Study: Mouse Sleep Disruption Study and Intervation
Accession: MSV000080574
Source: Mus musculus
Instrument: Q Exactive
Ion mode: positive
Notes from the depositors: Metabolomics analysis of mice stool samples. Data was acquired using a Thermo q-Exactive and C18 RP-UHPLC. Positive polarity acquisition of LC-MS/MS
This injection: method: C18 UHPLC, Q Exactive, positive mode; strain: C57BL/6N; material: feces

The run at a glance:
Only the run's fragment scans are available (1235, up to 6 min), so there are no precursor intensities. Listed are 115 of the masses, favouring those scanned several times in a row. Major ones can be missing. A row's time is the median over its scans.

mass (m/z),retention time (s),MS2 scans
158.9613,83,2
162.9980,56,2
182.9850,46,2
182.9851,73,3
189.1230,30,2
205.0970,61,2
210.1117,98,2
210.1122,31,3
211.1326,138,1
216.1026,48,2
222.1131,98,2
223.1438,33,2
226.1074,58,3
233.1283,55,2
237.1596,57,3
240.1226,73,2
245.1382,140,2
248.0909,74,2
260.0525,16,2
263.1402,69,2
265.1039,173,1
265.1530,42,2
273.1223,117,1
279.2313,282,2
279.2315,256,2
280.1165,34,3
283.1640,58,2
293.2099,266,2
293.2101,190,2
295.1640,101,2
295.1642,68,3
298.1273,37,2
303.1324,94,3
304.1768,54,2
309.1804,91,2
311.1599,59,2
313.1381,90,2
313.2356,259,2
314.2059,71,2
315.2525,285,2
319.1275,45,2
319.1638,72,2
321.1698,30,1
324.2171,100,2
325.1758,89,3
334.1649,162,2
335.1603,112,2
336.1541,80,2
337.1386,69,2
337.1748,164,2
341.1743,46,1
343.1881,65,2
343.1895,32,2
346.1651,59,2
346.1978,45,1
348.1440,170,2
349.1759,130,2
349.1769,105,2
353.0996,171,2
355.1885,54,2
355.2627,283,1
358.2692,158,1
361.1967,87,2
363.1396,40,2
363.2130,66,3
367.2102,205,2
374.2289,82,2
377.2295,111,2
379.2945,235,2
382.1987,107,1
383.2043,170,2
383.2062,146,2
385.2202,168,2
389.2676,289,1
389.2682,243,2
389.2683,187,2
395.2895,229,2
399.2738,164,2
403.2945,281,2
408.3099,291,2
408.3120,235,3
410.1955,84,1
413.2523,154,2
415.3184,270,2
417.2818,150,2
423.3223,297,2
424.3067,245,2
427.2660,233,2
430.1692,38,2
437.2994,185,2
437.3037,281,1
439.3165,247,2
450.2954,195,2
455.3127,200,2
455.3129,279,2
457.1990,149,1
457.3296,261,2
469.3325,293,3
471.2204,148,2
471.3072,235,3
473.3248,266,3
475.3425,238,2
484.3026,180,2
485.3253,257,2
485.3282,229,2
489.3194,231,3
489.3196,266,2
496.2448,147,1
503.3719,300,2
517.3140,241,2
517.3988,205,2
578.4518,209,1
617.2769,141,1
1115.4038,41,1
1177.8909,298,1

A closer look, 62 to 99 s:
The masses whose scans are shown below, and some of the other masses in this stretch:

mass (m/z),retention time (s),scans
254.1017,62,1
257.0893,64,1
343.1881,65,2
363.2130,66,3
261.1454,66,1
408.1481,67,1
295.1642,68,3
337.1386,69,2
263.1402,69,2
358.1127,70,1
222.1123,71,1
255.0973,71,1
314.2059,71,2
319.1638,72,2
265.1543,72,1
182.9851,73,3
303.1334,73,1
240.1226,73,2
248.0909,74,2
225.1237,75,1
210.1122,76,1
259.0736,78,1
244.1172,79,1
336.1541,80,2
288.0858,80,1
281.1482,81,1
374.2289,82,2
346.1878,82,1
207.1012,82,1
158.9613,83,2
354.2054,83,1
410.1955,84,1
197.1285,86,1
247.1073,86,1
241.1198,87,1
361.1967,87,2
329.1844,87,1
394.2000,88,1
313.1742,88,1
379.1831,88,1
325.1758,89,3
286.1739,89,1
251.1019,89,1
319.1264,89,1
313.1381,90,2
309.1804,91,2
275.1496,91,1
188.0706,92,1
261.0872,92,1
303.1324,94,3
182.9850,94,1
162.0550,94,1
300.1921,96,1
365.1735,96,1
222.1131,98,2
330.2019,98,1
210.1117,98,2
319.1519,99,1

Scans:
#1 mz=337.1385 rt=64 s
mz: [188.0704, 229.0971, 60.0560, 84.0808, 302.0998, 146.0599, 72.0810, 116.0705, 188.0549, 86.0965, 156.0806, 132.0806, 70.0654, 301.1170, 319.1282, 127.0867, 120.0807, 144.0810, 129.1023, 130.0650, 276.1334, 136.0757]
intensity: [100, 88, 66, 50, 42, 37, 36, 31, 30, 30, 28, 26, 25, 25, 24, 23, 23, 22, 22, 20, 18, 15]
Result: Likely formula C16H20N2O6 ([M+H]+, ion C16H21N2O6+).
Assigned peaks:
m/z 70.0654 C4H8N+
m/z 72.0810 C4H10N+
m/z 84.0808 C5H10N+
m/z 86.0965 C5H12N+
m/z 116.0705 C5H10NO2+
m/z 120.0807 C8H10N+
m/z 127.0867 C6H11N2O+
m/z 129.1023 C6H13N2O+
m/z 130.0650 C9H8N+
m/z 132.0806 C9H10N+
m/z 136.0757 C8H10NO+
m/z 144.0810 C10H10N+
m/z 146.0599 C9H8NO+
m/z 156.0806 C11H10N+
m/z 188.0549 C7H10NO5+
m/z 188.0704 C11H10NO2+
m/z 229.0971 C13H13N2O2+
m/z 301.1170 C16H17N2O4+
m/z 319.1282 C16H19N2O5+

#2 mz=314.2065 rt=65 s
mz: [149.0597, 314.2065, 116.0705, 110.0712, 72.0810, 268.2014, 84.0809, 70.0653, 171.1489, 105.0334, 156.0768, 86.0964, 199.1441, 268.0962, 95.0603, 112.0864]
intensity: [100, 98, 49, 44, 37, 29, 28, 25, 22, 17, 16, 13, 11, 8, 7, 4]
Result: Likely formula C15H27N3O4 ([M+H]+, ion C15H28N3O4+).
Assigned peaks:
m/z 70.0653 C4H8N+
m/z 72.0810 C4H10N+
m/z 84.0809 C5H10N+
m/z 86.0964 C5H12N+
m/z 95.0603 C5H7N2+
m/z 105.0334 C7H5O+
m/z 110.0712 C5H8N3+
m/z 112.0864 C5H10N3+
m/z 116.0705 C5H10NO2+
m/z 149.0597 C9H9O2+
m/z 156.0768 C6H10N3O2+
m/z 171.1489 C9H19N2O+
m/z 199.1441 C10H19N2O2+
m/z 268.2014 C14H26N3O2+
m/z 314.2065 C15H28N3O4+ (precursor)
Chance of each structure for C15H27N3O4 [M+H]+:
0.28 Val-Val-Pro, CC(C)C(N)C(=O)NC(C(=O)N1CCCC1C(=O)O)C(C)C
0.72 other

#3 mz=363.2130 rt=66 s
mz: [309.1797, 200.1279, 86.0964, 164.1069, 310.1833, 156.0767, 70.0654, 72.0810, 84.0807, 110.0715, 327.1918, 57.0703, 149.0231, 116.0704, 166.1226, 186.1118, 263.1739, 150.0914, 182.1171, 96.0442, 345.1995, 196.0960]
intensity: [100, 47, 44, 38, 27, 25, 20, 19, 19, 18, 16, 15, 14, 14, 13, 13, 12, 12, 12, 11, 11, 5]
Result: Likely formula C16H30N2O7 ([M+H]+, ion C16H31N2O7+).
Assigned peaks:
m/z 57.0703 C4H9+
m/z 70.0654 C4H8N+
m/z 72.0810 C4H10N+
m/z 84.0807 C5H10N+
m/z 86.0964 C5H12N+
m/z 96.0442 C5H6NO+
m/z 116.0704 C5H10NO2+
m/z 149.0231 C8H5O3+
m/z 150.0914 C9H12NO+
m/z 164.1069 C10H14NO+
m/z 166.1226 C10H16NO+
m/z 182.1171 C10H16NO2+
m/z 186.1118 C9H16NO3+
m/z 196.0960 C10H14NO3+
m/z 200.1279 C10H18NO3+
m/z 263.1739 C15H23N2O2+
m/z 309.1797 C16H25N2O4+
m/z 327.1918 C16H27N2O5+

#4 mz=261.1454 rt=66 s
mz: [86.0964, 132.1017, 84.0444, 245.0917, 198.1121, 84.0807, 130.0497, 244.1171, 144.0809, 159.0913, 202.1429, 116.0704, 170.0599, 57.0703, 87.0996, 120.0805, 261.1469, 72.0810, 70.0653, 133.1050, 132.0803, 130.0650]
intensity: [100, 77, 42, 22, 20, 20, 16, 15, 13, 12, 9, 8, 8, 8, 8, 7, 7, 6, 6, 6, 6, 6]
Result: Tentative: gamma-Glutamylleucine (C11H20N2O5, [M+H]+), CC(C)CC(NC(=O)CCC(N)C(=O)O)C(=O)O, or a close isomer.
Assigned peaks:
m/z 84.0444 C4H6NO+
m/z 86.0964 C5H12N+
m/z 130.0497 C5H8NO3+
m/z 132.1017 C6H14NO2+
m/z 198.1121 C10H16NO3+
m/z 244.1171 C11H18NO5+
m/z 261.1469 C11H21N2O5+ (precursor)

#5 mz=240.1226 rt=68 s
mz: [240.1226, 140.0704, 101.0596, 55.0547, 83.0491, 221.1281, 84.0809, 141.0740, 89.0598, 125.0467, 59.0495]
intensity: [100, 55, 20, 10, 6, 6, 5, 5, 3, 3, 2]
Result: Composition C12H18NO4+; not identified further.
Assigned peaks:
m/z 55.0547 C4H7+
m/z 59.0495 C3H7O+
m/z 83.0491 C5H7O+
m/z 84.0809 C5H10N+
m/z 89.0598 C4H9O2+
m/z 101.0596 C5H9O2+
m/z 140.0704 C7H10NO2+
m/z 240.1226 C12H18NO4+ (precursor)
Chance of each structure for C12H17NO4 [M+H]+:
0.17 CCc1c(O)c(=O)ccn1CCCCC(=O)O (in silico)
0.83 other

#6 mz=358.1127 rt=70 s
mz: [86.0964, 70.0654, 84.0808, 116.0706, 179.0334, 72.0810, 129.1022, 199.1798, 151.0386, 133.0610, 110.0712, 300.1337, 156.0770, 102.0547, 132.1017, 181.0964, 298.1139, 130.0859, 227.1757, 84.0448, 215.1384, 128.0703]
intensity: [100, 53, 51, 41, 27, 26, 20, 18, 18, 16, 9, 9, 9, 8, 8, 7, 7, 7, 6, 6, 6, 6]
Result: Composition C15H20NO9+; not identified further.
Assigned peaks:
m/z 70.0654 C4H8N+
m/z 72.0810 C4H10N+
m/z 84.0448 C4H6NO+
m/z 84.0808 C5H10N+
m/z 86.0964 C5H12N+
m/z 102.0547 C4H8NO2+
m/z 116.0706 C5H10NO2+
m/z 128.0703 C6H10NO2+
m/z 130.0859 C6H12NO2+
m/z 132.1017 C6H14NO2+
m/z 151.0386 C8H7O3+
m/z 179.0334 C9H7O4+

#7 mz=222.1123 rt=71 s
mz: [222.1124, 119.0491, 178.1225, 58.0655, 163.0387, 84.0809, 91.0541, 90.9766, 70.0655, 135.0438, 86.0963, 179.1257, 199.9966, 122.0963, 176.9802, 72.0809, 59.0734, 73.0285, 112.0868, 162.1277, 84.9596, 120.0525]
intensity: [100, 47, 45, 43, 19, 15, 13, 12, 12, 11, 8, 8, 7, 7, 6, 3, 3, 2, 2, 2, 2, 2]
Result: Composition C12H16NO3+; not identified further.
Assigned peaks:
m/z 58.0655 C3H8N+
m/z 70.0655 C4H8N+
m/z 72.0809 C4H10N+
m/z 73.0285 C3H5O2+
m/z 84.0809 C5H10N+
m/z 86.0963 C5H12N+
m/z 91.0541 C7H7+
m/z 119.0491 C8H7O+
m/z 122.0963 C8H12N+
m/z 135.0438 C8H7O2+
m/z 163.0387 C9H7O3+
m/z 178.1225 C11H16NO+
m/z 222.1124 C12H16NO3+ (precursor)
Chance of each structure for C12H16NO3 [M]+:
0.09 C[N+](C)(C)CC(=O)c1ccc(C(=O)O)cc1 (in silico)
0.07 C[N+](C)(C)C(C(=O)O)C(=O)c1ccccc1 (in silico)
0.84 other

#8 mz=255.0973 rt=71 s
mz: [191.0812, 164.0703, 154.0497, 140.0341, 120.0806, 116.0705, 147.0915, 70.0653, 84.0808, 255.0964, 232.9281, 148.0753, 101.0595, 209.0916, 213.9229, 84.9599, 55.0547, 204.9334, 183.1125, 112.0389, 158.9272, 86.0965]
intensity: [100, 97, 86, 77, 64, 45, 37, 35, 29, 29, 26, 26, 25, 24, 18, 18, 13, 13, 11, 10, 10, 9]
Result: Composition C11H15N2O5+; not identified further. Likely class: Carboxylic acids and derivatives.
Assigned peaks:
m/z 55.0547 C4H7+
m/z 70.0653 C4H8N+
m/z 84.0808 C5H10N+
m/z 86.0965 C5H12N+
m/z 101.0595 C5H9O2+
m/z 112.0389 C5H6NO2+
m/z 116.0705 C5H10NO2+
m/z 120.0806 C8H10N+
m/z 140.0341 C6H6NO3+
m/z 147.0915 C9H11N2+
m/z 148.0753 C9H10NO+
m/z 154.0497 C7H8NO3+
m/z 164.0703 C9H10NO2+
m/z 183.1125 C9H15N2O2+
m/z 191.0812 C10H11N2O2+
m/z 209.0916 C10H13N2O3+
m/z 255.0964 C11H15N2O5+ (precursor)

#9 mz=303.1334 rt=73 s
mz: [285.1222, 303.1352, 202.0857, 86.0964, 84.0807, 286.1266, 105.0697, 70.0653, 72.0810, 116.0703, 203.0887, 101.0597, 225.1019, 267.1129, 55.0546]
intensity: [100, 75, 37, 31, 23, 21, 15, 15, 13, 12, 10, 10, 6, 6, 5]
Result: Best ion formula, uncertain: C16H19N2O4+. This ion alone may not settle the call.
Assigned peaks:
m/z 55.0546 C4H7+
m/z 70.0653 C4H8N+
m/z 72.0810 C4H10N+
m/z 84.0807 C5H10N+
m/z 86.0964 C5H12N+
m/z 101.0597 C5H9O2+
m/z 105.0697 C8H9+
m/z 116.0703 C5H10NO2+
m/z 202.0857 C12H12NO2+
m/z 225.1019 C14H13N2O+
m/z 267.1129 C16H15N2O2+
m/z 285.1222 C16H17N2O3+
m/z 303.1352 C16H19N2O4+ (precursor)

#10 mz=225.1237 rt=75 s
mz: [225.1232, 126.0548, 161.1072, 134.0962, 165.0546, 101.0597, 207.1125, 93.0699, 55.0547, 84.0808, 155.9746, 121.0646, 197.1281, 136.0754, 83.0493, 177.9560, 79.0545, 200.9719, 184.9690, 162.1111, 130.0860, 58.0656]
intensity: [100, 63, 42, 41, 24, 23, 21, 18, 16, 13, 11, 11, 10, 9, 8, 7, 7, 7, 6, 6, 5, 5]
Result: Composition C11H17N2O3+; not identified further.
Assigned peaks:
m/z 55.0547 C4H7+
m/z 58.0656 C3H8N+
m/z 79.0545 C6H7+
m/z 83.0493 C5H7O+
m/z 84.0808 C5H10N+
m/z 93.0699 C7H9+
m/z 101.0597 C5H9O2+
m/z 121.0646 C8H9O+
m/z 126.0548 C6H8NO2+
m/z 130.0860 C6H12NO2+
m/z 134.0962 C9H12N+
m/z 136.0754 C8H10NO+
m/z 161.1072 C10H13N2+
m/z 165.0546 C9H9O3+
m/z 197.1281 C10H17N2O2+
m/z 207.1125 C11H15N2O2+
m/z 225.1232 C11H17N2O3+ (precursor)

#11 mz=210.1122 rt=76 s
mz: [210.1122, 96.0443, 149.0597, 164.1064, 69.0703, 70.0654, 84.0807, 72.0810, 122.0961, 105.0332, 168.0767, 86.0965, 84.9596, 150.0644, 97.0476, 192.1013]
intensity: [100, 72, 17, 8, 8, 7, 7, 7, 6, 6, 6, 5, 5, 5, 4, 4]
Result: Composition C11H16NO3+; not identified further.
Assigned peaks:
m/z 69.0703 C5H9+
m/z 70.0654 C4H8N+
m/z 72.0810 C4H10N+
m/z 84.0807 C5H10N+
m/z 86.0965 C5H12N+
m/z 96.0443 C5H6NO+
m/z 105.0332 C7H5O+
m/z 122.0961 C8H12N+
m/z 149.0597 C9H9O2+
m/z 164.1064 C10H14NO+
m/z 192.1013 C11H14NO2+
m/z 210.1122 C11H16NO3+ (precursor)

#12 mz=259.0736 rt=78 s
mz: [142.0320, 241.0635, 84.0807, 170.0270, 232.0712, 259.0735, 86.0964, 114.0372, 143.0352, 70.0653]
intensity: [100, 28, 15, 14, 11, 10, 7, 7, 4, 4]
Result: Likely formula C10H14N2O4S ([M+H]+, ion C10H15N2O4S+). Likely class: Carboxylic acids and derivatives.
Assigned peaks:
m/z 70.0653 C4H8N+
m/z 84.0807 C5H10N+
m/z 86.0964 C5H12N+
m/z 114.0372 C5H8NS+
m/z 142.0320 C6H8NOS+
m/z 170.0270 C7H8NO2S+
m/z 241.0635 C10H13N2O3S+
m/z 259.0735 C10H15N2O4S+ (precursor)

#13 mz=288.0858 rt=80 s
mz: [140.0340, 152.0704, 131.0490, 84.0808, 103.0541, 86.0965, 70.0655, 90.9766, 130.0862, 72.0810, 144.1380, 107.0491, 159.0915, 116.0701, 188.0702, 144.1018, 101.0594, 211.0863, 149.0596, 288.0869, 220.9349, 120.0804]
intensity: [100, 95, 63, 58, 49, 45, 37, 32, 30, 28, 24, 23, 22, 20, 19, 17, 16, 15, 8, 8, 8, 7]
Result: Likely formula C15H13NO5 ([M+H]+, ion C15H14NO5+).
Assigned peaks:
m/z 70.0655 C4H8N+
m/z 101.0594 C5H9O2+
m/z 103.0541 C8H7+
m/z 107.0491 C7H7O+
m/z 120.0804 C8H10N+
m/z 131.0490 C9H7O+
m/z 140.0340 C6H6NO3+
m/z 149.0596 C9H9O2+
m/z 152.0704 C8H10NO2+
m/z 188.0702 C11H10NO2+
m/z 288.0869 C15H14NO5+ (precursor)
Chance of each structure for C15H13NO5 [M+H]+:
0.17 O=C(OC(Cc1ccccc1)C(=O)O)c1cccnc1O (in silico)
0.83 other

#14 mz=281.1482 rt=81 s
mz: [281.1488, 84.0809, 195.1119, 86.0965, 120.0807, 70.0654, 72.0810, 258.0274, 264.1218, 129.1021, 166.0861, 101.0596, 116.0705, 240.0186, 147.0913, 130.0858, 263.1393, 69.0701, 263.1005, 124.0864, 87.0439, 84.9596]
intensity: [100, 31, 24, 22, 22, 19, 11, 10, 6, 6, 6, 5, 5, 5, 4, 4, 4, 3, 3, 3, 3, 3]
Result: Best ion formula, uncertain: C14H21N2O4+.
Assigned peaks:
m/z 69.0701 C5H9+
m/z 70.0654 C4H8N+
m/z 72.0810 C4H10N+
m/z 84.0809 C5H10N+
m/z 86.0965 C5H12N+
m/z 87.0439 C4H7O2+
m/z 101.0596 C5H9O2+
m/z 116.0705 C5H10NO2+
m/z 120.0807 C8H10N+
m/z 129.1021 C6H13N2O+
m/z 130.0858 C6H12NO2+
m/z 147.0913 C9H11N2+
m/z 166.0861 C9H12NO2+
m/z 195.1119 C10H15N2O2+
m/z 263.1393 C14H19N2O3+
m/z 264.1218 C14H18NO4+
m/z 281.1488 C14H21N2O4+ (precursor)

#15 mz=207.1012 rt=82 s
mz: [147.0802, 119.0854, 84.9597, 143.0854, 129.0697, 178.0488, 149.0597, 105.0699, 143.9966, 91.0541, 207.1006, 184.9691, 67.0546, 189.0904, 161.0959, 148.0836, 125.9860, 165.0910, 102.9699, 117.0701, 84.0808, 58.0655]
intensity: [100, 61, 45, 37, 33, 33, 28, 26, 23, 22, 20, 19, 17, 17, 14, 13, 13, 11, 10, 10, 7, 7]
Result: Composition C12H15O3+; not identified further.
Assigned peaks:
m/z 67.0546 C5H7+
m/z 91.0541 C7H7+
m/z 105.0699 C8H9+
m/z 117.0701 C9H9+
m/z 119.0854 C9H11+
m/z 129.0697 C10H9+
m/z 143.0854 C11H11+
m/z 147.0802 C10H11O+
m/z 149.0597 C9H9O2+
m/z 161.0959 C11H13O+
m/z 165.0910 C10H13O2+
m/z 189.0904 C12H13O2+
m/z 207.1006 C12H15O3+ (precursor)
Chance of each structure for C12H14O3 [M+H]+:
0.06 CC(=O)C=CC=CC=CC1CCC(=O)O1 (in silico)
0.06 1,5,5a,6,7,8a,9,9a-octahydroazuleno[6,7-b]furan-2,8-dione, O=C1CC2CC3C(=O)CCC3CC=C2O1
0.88 other

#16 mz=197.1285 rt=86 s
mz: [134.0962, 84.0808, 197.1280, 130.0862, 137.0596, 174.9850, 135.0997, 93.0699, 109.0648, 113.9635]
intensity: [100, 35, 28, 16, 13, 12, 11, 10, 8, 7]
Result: Composition C10H17N2O2+; not identified further. Likely class: Carboxylic acids and derivatives.
Assigned peaks:
m/z 84.0808 C5H10N+
m/z 93.0699 C7H9+
m/z 109.0648 C7H9O+
m/z 130.0862 C6H12NO2+
m/z 134.0962 C9H12N+
m/z 137.0596 C8H9O2+
m/z 197.1280 C10H17N2O2+ (precursor)

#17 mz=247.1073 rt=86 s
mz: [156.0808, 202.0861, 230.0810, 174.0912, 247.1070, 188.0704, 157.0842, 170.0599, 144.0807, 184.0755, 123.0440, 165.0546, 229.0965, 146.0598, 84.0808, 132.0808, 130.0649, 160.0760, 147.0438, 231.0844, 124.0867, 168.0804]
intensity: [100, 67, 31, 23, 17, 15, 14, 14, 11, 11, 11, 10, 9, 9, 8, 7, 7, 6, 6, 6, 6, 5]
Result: Likely formula C13H14N2O3 ([M+H]+, ion C13H15N2O3+).
Assigned peaks:
m/z 84.0808 C5H10N+
m/z 123.0440 C7H7O2+
m/z 130.0649 C9H8N+
m/z 132.0808 C9H10N+
m/z 144.0807 C10H10N+
m/z 146.0598 C9H8NO+
m/z 147.0438 C9H7O2+
m/z 156.0808 C11H10N+
m/z 160.0760 C10H10NO+
m/z 165.0546 C9H9O3+
m/z 168.0804 C12H10N+
m/z 170.0599 C11H8NO+
m/z 174.0912 C11H12NO+
m/z 184.0755 C12H10NO+
m/z 188.0704 C11H10NO2+
m/z 202.0861 C12H12NO2+
m/z 229.0965 C13H13N2O2+
m/z 230.0810 C13H12NO3+
m/z 247.1070 C13H15N2O3+ (precursor)
Chance of each structure for C13H14N2O3 [M+H]+:
0.43 O=C(O)C1Cc2c([nH]c3ccccc23)C(CO)N1
0.04 2-amino-5-(1H-indol-3-yl)-4-oxopentanoic acid, NC(CC(=O)Cc1c[nH]c2ccccc12)C(=O)O
0.53 other

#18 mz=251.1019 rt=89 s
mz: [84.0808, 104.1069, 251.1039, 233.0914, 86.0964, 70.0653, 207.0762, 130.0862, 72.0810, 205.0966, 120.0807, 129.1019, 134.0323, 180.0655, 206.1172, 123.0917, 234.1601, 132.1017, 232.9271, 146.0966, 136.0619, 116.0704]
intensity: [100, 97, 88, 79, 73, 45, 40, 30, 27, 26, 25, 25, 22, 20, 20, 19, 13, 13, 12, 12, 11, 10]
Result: Composition C12H15N2O4+; not identified further.
Assigned peaks:
m/z 70.0653 C4H8N+
m/z 72.0810 C4H10N+
m/z 84.0808 C5H10N+
m/z 116.0704 C5H10NO2+
m/z 120.0807 C8H10N+
m/z 123.0917 C7H11N2+
m/z 130.0862 C6H12NO2+
m/z 146.0966 C10H12N+
m/z 180.0655 C9H10NO3+
m/z 205.0966 C11H13N2O2+
m/z 207.0762 C10H11N2O3+
m/z 233.0914 C12H13N2O3+
m/z 251.1039 C12H15N2O4+ (precursor)

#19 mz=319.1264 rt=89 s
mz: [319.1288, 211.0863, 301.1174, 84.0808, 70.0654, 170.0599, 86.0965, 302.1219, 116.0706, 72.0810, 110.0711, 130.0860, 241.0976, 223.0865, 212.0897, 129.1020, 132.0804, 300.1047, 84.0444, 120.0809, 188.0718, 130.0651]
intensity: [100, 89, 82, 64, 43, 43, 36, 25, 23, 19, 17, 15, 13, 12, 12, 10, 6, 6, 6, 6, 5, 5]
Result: Best ion formula, uncertain: C16H19N2O5+.
Assigned peaks:
m/z 70.0654 C4H8N+
m/z 72.0810 C4H10N+
m/z 84.0444 C4H6NO+
m/z 84.0808 C5H10N+
m/z 86.0965 C5H12N+
m/z 116.0706 C5H10NO2+
m/z 120.0809 C8H10N+
m/z 129.1020 C6H13N2O+
m/z 130.0651 C9H8N+
m/z 130.0860 C6H12NO2+
m/z 132.0804 C9H10N+
m/z 170.0599 C11H8NO+
m/z 211.0863 C13H11N2O+
m/z 223.0865 C14H11N2O+
m/z 241.0976 C14H13N2O2+
m/z 301.1174 C16H17N2O4+
m/z 319.1288 C16H19N2O5+ (precursor)

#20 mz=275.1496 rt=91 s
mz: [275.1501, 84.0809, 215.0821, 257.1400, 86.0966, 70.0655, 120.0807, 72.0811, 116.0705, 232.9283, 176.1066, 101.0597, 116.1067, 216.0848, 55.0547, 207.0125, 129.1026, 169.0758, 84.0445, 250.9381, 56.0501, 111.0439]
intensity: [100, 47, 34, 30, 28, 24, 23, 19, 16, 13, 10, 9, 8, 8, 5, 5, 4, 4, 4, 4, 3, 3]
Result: Best ion formula, uncertain: C14H19N4O2+.
Assigned peaks:
m/z 55.0547 C4H7+
m/z 56.0501 C3H6N+
m/z 70.0655 C4H8N+
m/z 72.0811 C4H10N+
m/z 84.0445 C4H6NO+
m/z 84.0809 C5H10N+
m/z 86.0966 C5H12N+
m/z 101.0597 C5H9O2+
m/z 111.0439 C6H7O2+
m/z 116.0705 C5H10NO2+
m/z 116.1067 C6H14NO+
m/z 120.0807 C8H10N+
m/z 129.1026 C6H13N2O+
m/z 169.0758 C11H9N2+
m/z 176.1066 C11H14NO+
m/z 215.0821 C12H11N2O2+
m/z 257.1400 C14H17N4O+
m/z 275.1501 C14H19N4O2+ (precursor)

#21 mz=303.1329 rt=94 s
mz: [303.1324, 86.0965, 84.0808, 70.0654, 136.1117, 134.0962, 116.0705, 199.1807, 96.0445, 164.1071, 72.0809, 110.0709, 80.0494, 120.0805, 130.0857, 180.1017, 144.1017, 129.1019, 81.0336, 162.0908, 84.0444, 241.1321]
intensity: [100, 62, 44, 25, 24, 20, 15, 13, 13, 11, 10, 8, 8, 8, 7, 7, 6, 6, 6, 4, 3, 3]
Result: Tentatively Aspergillspin B, OCC(O)C(O)CC(O)c1nccc2c1[nH]c1ccccc12 (C16H18N2O4, [M+H]+). A better scan would help confirm this.
Assigned peaks:
m/z 70.0654 C4H8N+
m/z 72.0809 C4H10N+
m/z 80.0494 C5H6N+
m/z 81.0336 C5H5O+
m/z 84.0444 C4H6NO+
m/z 84.0808 C5H10N+
m/z 86.0965 C5H12N+
m/z 96.0445 C5H6NO+
m/z 116.0705 C5H10NO2+
m/z 120.0805 C8H10N+
m/z 129.1019 C6H13N2O+
m/z 130.0857 C6H12NO2+
m/z 134.0962 C9H12N+
m/z 136.1117 C9H14N+
m/z 144.1017 C7H14NO2+
m/z 162.0908 C10H12NO+
m/z 164.1071 C10H14NO+
m/z 180.1017 C10H14NO2+
m/z 241.1321 C15H17N2O+
m/z 303.1324 C16H19N2O4+ (precursor)
Chance of each structure for C16H18N2O4 [M+H]+:
0.53 Aspergillspin B, OCC(O)C(O)CC(O)c1nccc2c1[nH]c1ccccc12
0.47 other

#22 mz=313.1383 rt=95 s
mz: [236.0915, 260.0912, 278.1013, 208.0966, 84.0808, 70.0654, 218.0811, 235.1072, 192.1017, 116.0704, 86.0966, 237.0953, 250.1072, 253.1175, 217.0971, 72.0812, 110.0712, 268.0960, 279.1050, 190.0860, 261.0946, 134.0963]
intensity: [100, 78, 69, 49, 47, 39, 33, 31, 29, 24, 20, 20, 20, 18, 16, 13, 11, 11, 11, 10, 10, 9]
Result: Composition C14H21N2O6+; not identified further.
Assigned peaks:
m/z 70.0654 C4H8N+
m/z 72.0812 C4H10N+
m/z 84.0808 C5H10N+
m/z 86.0966 C5H12N+
m/z 116.0704 C5H10NO2+
m/z 134.0963 C9H12N+
m/z 190.0860 C11H12NO2+
m/z 192.1017 C11H14NO2+
m/z 208.0966 C11H14NO3+
m/z 217.0971 C12H13N2O2+
m/z 218.0811 C12H12NO3+
m/z 235.1072 C12H15N2O3+
m/z 236.0915 C12H14NO4+
m/z 250.1072 C13H16NO4+
m/z 253.1175 C12H17N2O4+
m/z 260.0912 C14H14NO4+
m/z 278.1013 C14H16NO5+

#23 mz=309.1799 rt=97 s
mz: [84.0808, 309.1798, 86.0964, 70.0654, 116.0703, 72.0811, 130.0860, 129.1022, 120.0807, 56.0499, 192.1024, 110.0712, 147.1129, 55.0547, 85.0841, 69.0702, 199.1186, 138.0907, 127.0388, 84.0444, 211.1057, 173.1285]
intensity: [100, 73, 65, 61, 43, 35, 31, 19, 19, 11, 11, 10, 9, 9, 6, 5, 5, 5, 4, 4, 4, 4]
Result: Likely formula C16H24N2O4 ([M+H]+, ion C16H25N2O4+).
Assigned peaks:
m/z 55.0547 C4H7+
m/z 56.0499 C3H6N+
m/z 69.0702 C5H9+
m/z 70.0654 C4H8N+
m/z 72.0811 C4H10N+
m/z 84.0444 C4H6NO+
m/z 84.0808 C5H10N+
m/z 86.0964 C5H12N+
m/z 116.0703 C5H10NO2+
m/z 120.0807 C8H10N+
m/z 127.0388 C6H7O3+
m/z 129.1022 C6H13N2O+
m/z 130.0860 C6H12NO2+
m/z 138.0907 C8H12NO+
m/z 147.1129 C6H15N2O2+
m/z 173.1285 C8H17N2O2+
m/z 192.1024 C11H14NO2+
m/z 309.1798 C16H25N2O4+ (precursor)

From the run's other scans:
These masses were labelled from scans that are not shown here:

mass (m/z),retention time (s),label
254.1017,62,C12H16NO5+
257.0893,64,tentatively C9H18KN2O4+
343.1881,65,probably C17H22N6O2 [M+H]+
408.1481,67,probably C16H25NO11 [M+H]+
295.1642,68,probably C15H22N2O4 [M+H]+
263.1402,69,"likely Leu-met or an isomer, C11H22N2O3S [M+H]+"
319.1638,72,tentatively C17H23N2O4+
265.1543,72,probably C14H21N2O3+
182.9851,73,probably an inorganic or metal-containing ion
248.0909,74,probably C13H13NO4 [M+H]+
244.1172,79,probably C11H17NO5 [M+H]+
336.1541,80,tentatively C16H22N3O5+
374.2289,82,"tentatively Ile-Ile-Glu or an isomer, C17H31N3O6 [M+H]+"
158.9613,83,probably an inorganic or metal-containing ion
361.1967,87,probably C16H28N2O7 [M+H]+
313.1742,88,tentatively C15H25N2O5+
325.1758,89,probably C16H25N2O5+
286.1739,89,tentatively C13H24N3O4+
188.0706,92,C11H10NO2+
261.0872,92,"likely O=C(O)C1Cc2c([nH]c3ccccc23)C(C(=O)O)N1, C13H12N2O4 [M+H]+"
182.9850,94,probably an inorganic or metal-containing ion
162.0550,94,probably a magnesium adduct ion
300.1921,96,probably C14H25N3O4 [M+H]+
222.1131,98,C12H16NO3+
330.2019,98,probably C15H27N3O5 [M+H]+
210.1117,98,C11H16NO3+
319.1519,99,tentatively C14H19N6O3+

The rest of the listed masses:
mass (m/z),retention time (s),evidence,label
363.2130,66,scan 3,probably C16H30N2O7 [M+H]+
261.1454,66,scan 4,"tentatively gamma-Glutamylleucine or an isomer, C11H20N2O5 [M+H]+"
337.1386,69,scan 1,probably C16H20N2O6 [M+H]+
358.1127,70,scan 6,C15H20NO9+
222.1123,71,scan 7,C12H16NO3+
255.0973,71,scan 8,C11H15N2O5+
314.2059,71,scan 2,probably C15H27N3O4 [M+H]+
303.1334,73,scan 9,tentatively C16H19N2O4+
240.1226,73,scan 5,C12H18NO4+
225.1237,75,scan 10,C11H17N2O3+
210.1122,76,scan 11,C11H16NO3+
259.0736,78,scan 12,probably C10H14N2O4S [M+H]+
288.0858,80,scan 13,probably C15H13NO5 [M+H]+
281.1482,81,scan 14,tentatively C14H21N2O4+
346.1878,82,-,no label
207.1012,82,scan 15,C12H15O3+
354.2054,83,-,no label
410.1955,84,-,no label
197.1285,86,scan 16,C10H17N2O2+
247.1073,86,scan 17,probably C13H14N2O3 [M+H]+
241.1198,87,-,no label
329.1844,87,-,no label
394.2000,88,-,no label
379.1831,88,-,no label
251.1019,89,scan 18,C12H15N2O4+
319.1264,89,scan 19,tentatively C16H19N2O5+
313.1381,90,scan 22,C14H21N2O6+
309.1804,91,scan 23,probably C16H24N2O4 [M+H]+
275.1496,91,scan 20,tentatively C14H19N4O2+
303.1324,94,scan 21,"tentatively Aspergillspin B, C16H18N2O4 [M+H]+"
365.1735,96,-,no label